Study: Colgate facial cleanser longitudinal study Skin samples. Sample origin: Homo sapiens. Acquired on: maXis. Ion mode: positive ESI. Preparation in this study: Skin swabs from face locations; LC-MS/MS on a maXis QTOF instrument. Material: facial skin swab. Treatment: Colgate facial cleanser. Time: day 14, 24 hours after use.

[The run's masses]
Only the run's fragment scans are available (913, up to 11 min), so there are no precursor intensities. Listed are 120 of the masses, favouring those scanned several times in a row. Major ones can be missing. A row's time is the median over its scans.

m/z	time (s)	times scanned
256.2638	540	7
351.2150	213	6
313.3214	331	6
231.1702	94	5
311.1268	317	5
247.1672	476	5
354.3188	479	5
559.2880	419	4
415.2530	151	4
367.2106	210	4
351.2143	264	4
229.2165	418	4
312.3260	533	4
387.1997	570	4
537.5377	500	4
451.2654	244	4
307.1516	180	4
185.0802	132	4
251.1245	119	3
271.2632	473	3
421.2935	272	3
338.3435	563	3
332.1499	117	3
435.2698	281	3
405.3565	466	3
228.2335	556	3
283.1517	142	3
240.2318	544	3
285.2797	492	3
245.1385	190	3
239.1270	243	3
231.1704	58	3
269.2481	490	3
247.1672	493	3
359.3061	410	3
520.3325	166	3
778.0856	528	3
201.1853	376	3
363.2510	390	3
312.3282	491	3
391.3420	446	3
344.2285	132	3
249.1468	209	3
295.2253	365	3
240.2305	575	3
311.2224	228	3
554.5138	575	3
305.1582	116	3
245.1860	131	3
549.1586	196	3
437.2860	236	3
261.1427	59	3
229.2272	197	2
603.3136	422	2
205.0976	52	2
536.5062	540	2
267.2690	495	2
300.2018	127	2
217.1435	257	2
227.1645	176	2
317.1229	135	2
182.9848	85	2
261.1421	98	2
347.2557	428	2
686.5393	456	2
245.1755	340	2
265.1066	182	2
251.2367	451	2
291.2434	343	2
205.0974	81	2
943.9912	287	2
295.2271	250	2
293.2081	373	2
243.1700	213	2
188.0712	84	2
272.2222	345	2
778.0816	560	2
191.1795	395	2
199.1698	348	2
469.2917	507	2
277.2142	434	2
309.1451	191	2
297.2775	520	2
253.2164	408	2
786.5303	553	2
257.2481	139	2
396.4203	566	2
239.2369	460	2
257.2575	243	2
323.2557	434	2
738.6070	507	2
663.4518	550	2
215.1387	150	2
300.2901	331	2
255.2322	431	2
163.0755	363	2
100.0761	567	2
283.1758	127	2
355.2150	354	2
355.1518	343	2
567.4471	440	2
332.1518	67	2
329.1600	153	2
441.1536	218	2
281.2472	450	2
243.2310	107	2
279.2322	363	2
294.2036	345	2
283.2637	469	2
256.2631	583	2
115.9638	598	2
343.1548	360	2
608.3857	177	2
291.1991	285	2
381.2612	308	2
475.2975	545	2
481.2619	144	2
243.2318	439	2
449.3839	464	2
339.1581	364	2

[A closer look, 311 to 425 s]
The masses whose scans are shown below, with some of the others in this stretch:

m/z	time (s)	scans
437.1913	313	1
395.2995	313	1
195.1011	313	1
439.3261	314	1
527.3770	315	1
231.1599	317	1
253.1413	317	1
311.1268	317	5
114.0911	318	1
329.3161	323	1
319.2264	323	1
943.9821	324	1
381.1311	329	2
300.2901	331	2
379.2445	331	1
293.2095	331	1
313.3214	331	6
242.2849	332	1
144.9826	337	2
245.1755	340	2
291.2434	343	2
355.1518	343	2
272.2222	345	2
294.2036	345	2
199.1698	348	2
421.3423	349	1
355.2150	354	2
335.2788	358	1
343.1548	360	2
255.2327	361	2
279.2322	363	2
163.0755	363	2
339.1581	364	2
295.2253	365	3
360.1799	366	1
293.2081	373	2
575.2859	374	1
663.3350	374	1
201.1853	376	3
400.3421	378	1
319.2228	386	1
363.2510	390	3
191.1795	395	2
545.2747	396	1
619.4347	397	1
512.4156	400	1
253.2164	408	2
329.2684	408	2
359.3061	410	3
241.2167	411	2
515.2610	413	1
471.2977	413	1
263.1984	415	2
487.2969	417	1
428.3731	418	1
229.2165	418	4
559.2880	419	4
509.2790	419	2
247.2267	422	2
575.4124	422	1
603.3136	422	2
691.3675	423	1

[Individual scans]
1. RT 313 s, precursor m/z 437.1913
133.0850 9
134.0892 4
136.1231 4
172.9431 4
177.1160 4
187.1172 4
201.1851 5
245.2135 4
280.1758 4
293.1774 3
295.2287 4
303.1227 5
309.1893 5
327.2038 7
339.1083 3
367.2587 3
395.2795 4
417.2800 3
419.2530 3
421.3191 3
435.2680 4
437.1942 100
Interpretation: Tentative composition C24H30NaO6+. This scan alone may not settle the call.

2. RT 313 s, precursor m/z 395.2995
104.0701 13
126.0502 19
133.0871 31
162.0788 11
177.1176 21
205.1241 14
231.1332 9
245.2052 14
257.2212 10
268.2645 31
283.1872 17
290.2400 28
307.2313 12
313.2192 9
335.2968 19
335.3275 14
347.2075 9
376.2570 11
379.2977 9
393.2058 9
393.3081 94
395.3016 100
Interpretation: Composition C20H43O7+; not identified further. This scan alone may not settle the call. Much of the strong signal is not assigned to this ion.

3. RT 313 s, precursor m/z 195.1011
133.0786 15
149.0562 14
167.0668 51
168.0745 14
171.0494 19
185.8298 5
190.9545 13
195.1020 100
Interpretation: Composition C11H15O3+; not identified further.

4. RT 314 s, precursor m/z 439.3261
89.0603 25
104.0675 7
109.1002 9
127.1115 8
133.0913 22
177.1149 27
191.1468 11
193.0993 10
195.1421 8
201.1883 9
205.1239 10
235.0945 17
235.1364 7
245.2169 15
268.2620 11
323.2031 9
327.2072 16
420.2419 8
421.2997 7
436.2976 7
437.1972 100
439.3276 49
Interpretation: Composition C22H47O8+; not identified further. This scan alone may not settle the call.

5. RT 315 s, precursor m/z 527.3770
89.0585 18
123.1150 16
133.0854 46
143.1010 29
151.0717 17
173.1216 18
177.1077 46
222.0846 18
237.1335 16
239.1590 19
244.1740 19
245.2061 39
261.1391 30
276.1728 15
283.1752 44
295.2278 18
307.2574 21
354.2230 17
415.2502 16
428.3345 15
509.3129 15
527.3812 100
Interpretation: Fragments with one fitting formula: 89.0585 C4H9O2+. Possible markers: 89.0585 (polyethylene glycol unit). No confident formula. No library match.

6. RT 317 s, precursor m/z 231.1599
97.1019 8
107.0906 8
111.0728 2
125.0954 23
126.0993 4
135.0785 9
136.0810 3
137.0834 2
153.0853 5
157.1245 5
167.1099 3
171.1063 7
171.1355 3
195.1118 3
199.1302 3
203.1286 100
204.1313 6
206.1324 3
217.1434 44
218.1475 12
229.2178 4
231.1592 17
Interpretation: Tentative composition C12H23O4+. This scan alone may not settle the call. Estimated probability 0.69.
Peak assignments: 97.1019 = C7H13+ | 125.0954 = C8H13O+ | 203.1286 = C10H19O4+ | 217.1434 = C11H21O4+ | 231.1592 = C12H23O4+ (precursor)
Candidates for C12H22O4 [M+H]+, with the chance of each: 9-O-ethyl 1-O-methyl nonanedioate, CCOC(=O)CCCCCCCC(=O)OC (0.13) | ethyl 5-acetyloxyoctanoate, CCCC(CCCC(=O)OCC)OC(C)=O (0.04) | something else (0.83)

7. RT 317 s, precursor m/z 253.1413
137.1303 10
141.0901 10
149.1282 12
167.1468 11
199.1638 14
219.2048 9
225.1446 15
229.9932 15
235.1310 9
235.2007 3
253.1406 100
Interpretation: Composition C12H22NaO4+; not identified further. This scan alone may not settle the call.

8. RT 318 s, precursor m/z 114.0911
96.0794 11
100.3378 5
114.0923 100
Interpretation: Composition C6H12NO+; not identified further. This ion alone may not settle the call. Estimated probability 0.95.
Peak assignments: 96.0794 = C6H10N+ | 114.0923 = C6H12NO+ (precursor)

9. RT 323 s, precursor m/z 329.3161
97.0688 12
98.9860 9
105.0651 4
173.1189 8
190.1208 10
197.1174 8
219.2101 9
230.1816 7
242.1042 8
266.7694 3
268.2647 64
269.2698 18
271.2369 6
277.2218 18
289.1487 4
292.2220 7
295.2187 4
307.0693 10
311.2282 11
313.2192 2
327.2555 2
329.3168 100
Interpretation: Composition C19H41N2O2+; not identified further. This scan alone may not settle the call.

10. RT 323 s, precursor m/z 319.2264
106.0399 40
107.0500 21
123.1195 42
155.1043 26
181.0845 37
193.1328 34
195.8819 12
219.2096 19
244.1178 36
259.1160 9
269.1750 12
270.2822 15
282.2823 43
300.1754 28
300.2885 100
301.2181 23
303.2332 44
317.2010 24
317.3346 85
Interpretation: Tentative composition C20H31O3+.

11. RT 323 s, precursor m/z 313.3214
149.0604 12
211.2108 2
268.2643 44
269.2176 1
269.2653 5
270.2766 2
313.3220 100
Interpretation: Ion C19H41N2O+, likely [M+H]+ of C19H40N2O; structure open. This scan alone may not settle the call. Estimated probability 0.80.
Peak assignments: 268.2643 = C17H34NO+ | 313.3220 = C19H41N2O+ (precursor)
Candidates for C19H40N2O [M+H]+, with the chance of each: N-[3-(dimethylamino)propyl]tetradecanamide, CCCCCCCCCCCCCC(=O)NCCCN(C)C (0.11) | something else (0.89)

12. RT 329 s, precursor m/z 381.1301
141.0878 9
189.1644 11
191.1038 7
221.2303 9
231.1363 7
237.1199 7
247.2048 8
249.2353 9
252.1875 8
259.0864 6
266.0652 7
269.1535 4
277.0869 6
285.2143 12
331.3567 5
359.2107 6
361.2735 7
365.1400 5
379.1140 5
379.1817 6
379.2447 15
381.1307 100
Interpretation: Tentative composition C20H22NaO6+.

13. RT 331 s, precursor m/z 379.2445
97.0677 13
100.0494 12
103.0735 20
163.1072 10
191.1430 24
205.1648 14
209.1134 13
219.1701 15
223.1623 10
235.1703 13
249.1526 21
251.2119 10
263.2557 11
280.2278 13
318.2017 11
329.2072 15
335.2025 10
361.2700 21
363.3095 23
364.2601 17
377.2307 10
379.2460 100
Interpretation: Tentative composition C20H36NaO5+. This ion alone may not settle the call.

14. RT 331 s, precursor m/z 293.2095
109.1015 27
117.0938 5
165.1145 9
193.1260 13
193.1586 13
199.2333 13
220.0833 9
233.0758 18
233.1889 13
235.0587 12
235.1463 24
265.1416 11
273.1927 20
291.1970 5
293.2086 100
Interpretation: Tentative composition C18H29O3+. This scan alone may not settle the call.

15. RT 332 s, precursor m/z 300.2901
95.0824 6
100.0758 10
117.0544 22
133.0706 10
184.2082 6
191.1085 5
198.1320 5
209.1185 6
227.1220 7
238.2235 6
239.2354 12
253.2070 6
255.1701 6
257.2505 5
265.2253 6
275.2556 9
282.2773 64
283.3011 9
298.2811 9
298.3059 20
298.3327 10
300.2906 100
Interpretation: Ion C18H38NO2+, likely [M+H]+ of C18H37NO2; structure open.

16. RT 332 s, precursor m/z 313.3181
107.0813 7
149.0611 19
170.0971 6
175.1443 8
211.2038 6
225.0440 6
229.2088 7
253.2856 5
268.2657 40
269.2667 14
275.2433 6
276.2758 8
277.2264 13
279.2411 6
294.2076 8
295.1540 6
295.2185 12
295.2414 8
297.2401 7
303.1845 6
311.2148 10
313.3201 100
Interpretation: Tentative composition C19H41N2O+. This scan alone may not settle the call.

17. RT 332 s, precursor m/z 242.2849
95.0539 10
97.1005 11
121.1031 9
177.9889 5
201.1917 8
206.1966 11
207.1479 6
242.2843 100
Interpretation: Tentative composition C16H36N+.

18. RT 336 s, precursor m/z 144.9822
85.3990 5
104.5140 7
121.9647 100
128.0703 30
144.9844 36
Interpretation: Tentative composition C5H2N2NaS+. This scan alone may not settle the call. Much of the strong signal is not assigned to this ion.

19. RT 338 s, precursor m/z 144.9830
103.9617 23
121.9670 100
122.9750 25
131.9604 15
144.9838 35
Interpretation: Reads as chromium adduct ion (CrC2H7NO3+). Estimated probability 0.86.

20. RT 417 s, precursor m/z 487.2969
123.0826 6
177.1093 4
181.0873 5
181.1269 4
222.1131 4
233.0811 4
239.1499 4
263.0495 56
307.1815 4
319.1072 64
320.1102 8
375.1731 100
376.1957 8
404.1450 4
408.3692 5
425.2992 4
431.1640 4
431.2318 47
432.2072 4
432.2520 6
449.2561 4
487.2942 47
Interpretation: Tentatively CC(C)(C)c1cc2c(c(C(C)(C)C)c1)OP(=O)(O)Oc1c(cc(C(C)(C)C)cc1C(C)(C)C)C2 (C29H43O4P, [M+H]+). Estimated probability 0.51.
Peak assignments: 319.1072 = C17H20O4P+ | 375.1731 = C21H28O4P+ | 431.2318 = C25H36O4P+ | 487.2942 = C29H44O4P+ (precursor)
Candidates for C29H43O4P [M+H]+, with the chance of each: CC(C)(C)c1cc2c(c(C(C)(C)C)c1)OP(=O)(O)Oc1c(cc(C(C)(C)C)cc1C(C)(C)C)C2 (0.51) | CC(C)(C)c1ccc2c(C(C)(C)C)c1Cc1c(C(C)(C)C)ccc(c1C(C)(C)C)OP(=O)(O)O2 (0.04) | COP1(=O)Oc2c(cc(C(C)(C)C)cc2C(C)(C)C)-c2cc(C(C)(C)C)cc(C(C)(C)C)c2O1 (0.04) | CC(C)(C)c1cc2c(c(C(C)(C)C)c1)Cc1c(cc(C(C)(C)C)cc1C(C)(C)C)OP(=O)(O)O2 (0.04) | something else (0.37)

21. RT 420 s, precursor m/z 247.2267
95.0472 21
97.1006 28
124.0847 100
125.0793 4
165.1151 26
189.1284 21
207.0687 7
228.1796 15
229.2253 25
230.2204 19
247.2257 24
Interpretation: Tentative composition C14H31O3+. This scan alone may not settle the call. Much of the strong signal is not assigned to this ion.

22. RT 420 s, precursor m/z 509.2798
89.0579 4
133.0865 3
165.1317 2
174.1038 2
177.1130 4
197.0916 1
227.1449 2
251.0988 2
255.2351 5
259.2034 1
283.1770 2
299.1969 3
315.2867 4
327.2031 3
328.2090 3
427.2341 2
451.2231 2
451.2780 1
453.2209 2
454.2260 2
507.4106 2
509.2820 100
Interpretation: Elutes with scan 20, and together they fit one molecule, C29H43O4P, as [M+H]+ there and [M+Na]+ here. The ion is then C29H43NaO4P+.

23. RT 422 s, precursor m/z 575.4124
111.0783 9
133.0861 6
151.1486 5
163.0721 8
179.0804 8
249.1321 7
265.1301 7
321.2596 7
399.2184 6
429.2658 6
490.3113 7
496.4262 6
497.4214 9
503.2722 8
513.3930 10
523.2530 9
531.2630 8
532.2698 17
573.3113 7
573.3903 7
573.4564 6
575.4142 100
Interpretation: Composition C29H60NaO9+; not identified further. This ion alone may not settle the call.

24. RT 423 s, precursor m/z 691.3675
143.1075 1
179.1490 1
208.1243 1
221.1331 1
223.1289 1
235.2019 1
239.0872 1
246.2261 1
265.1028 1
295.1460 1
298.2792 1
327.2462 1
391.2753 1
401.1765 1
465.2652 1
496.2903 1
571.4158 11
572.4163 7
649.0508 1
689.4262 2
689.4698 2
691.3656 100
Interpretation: Tentative composition C35H56NaO12+. This scan alone may not settle the call.

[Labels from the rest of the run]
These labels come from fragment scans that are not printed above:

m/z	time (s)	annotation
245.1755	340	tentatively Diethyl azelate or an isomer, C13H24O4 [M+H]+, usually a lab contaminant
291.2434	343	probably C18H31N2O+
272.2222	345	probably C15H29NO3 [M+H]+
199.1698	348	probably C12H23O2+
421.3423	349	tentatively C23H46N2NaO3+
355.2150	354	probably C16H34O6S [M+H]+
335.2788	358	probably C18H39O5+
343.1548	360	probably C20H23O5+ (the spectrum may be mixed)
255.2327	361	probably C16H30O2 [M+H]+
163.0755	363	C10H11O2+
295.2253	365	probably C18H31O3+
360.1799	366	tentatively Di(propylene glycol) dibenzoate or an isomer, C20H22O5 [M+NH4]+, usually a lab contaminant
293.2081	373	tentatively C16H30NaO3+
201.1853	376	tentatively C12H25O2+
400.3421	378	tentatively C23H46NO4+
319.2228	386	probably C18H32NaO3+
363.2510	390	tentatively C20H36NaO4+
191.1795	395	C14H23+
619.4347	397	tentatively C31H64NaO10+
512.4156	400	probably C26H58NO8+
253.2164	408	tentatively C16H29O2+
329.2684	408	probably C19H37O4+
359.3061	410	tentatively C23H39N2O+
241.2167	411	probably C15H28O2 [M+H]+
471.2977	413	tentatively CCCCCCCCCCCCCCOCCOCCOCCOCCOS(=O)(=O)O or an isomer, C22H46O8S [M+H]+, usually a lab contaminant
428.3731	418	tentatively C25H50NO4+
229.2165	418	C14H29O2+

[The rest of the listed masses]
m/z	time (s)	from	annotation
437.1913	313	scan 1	tentatively C24H30NaO6+
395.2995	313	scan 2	probably C20H43O7+ (the spectrum may be mixed)
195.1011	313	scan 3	probably C11H15O3+
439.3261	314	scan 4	probably C22H47O8+
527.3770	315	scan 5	unlabelled
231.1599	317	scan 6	tentatively C12H23O4+
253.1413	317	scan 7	probably C12H22NaO4+
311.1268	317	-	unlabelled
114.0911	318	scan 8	probably C6H12NO+
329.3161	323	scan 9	probably C19H41N2O2+
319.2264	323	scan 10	tentatively C20H31O3+
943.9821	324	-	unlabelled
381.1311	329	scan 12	tentatively C20H22NaO6+
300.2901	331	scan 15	probably C18H37NO2 [M+H]+
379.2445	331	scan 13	tentatively C20H36NaO5+
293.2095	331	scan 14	tentatively C18H29O3+
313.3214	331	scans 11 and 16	probably C19H40N2O [M+H]+
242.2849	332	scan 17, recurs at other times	tentatively C16H36N+ (perhaps background, or a peak's tail)
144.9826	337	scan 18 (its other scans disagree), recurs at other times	tentatively C5H2N2NaS+ (the spectrum may be mixed) (perhaps background, or a peak's tail)
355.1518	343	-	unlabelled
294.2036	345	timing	probably [M+Na]+ of the molecule that gives 272.2222 (C15H29NO3)
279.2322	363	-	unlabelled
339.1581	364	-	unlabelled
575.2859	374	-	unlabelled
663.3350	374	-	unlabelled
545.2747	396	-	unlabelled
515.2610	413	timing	probably [M+2Na-H]+ of the molecule that gives 471.2977 (tentatively CCCCCCCCCCCCCCOCCOCCOCCOCCOS(=O)(=O)O or an isomer), usually a lab contaminant
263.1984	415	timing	probably [M+Na]+ of the molecule that gives 241.2167 (C15H28O2)
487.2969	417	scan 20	tentatively CC(C)(C)c1cc2c(c(C(C)(C)C)c1)OP(=O)(O)Oc1c(cc(C(C)(C)C)cc1C(C)(C)C)C2, C29H43O4P [M+H]+, usually a lab contaminant
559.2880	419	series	likely an ethoxylated polymer, in a series with steps of C2H4O
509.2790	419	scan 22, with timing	probably [M+Na]+ of the molecule that gives 487.2969 (C29H43O4P), usually a lab contaminant
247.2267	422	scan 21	tentatively C14H31O3+ (the spectrum may be mixed)
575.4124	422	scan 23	probably C29H60NaO9+
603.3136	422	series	likely an ethoxylated polymer, in a series with steps of C2H4O
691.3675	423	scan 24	tentatively C35H56NaO12+, in a PEG-type series, so probably a contaminant

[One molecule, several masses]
- At 345 s, 2 masses probably come from one molecule, C15H29NO3: 272.2222 [M+H]+ and 294.2036 [M+Na]+.
- At 411 s, 2 masses probably come from one molecule, C15H28O2: 241.2167 [M+H]+ and 263.1984 [M+Na]+.
- At 413 s, 2 masses probably come from one molecule, tentatively CCCCCCCCCCCCCCOCCOCCOCCOCCOS(=O)(=O)O or an isomer (C22H46O8S), usually a lab contaminant: 471.2977 [M+H]+ and 515.2610 [M+2Na-H]+.
- At 417 s, 2 masses probably come from one molecule, tentatively CC(C)(C)c1cc2c(c(C(C)(C)C)c1)OP(=O)(O)Oc1c(cc(C(C)(C)C)cc1C(C)(C)C)C2 (C29H43O4P), usually a lab contaminant: 487.2969 [M+H]+ and 509.2790 [M+Na]+.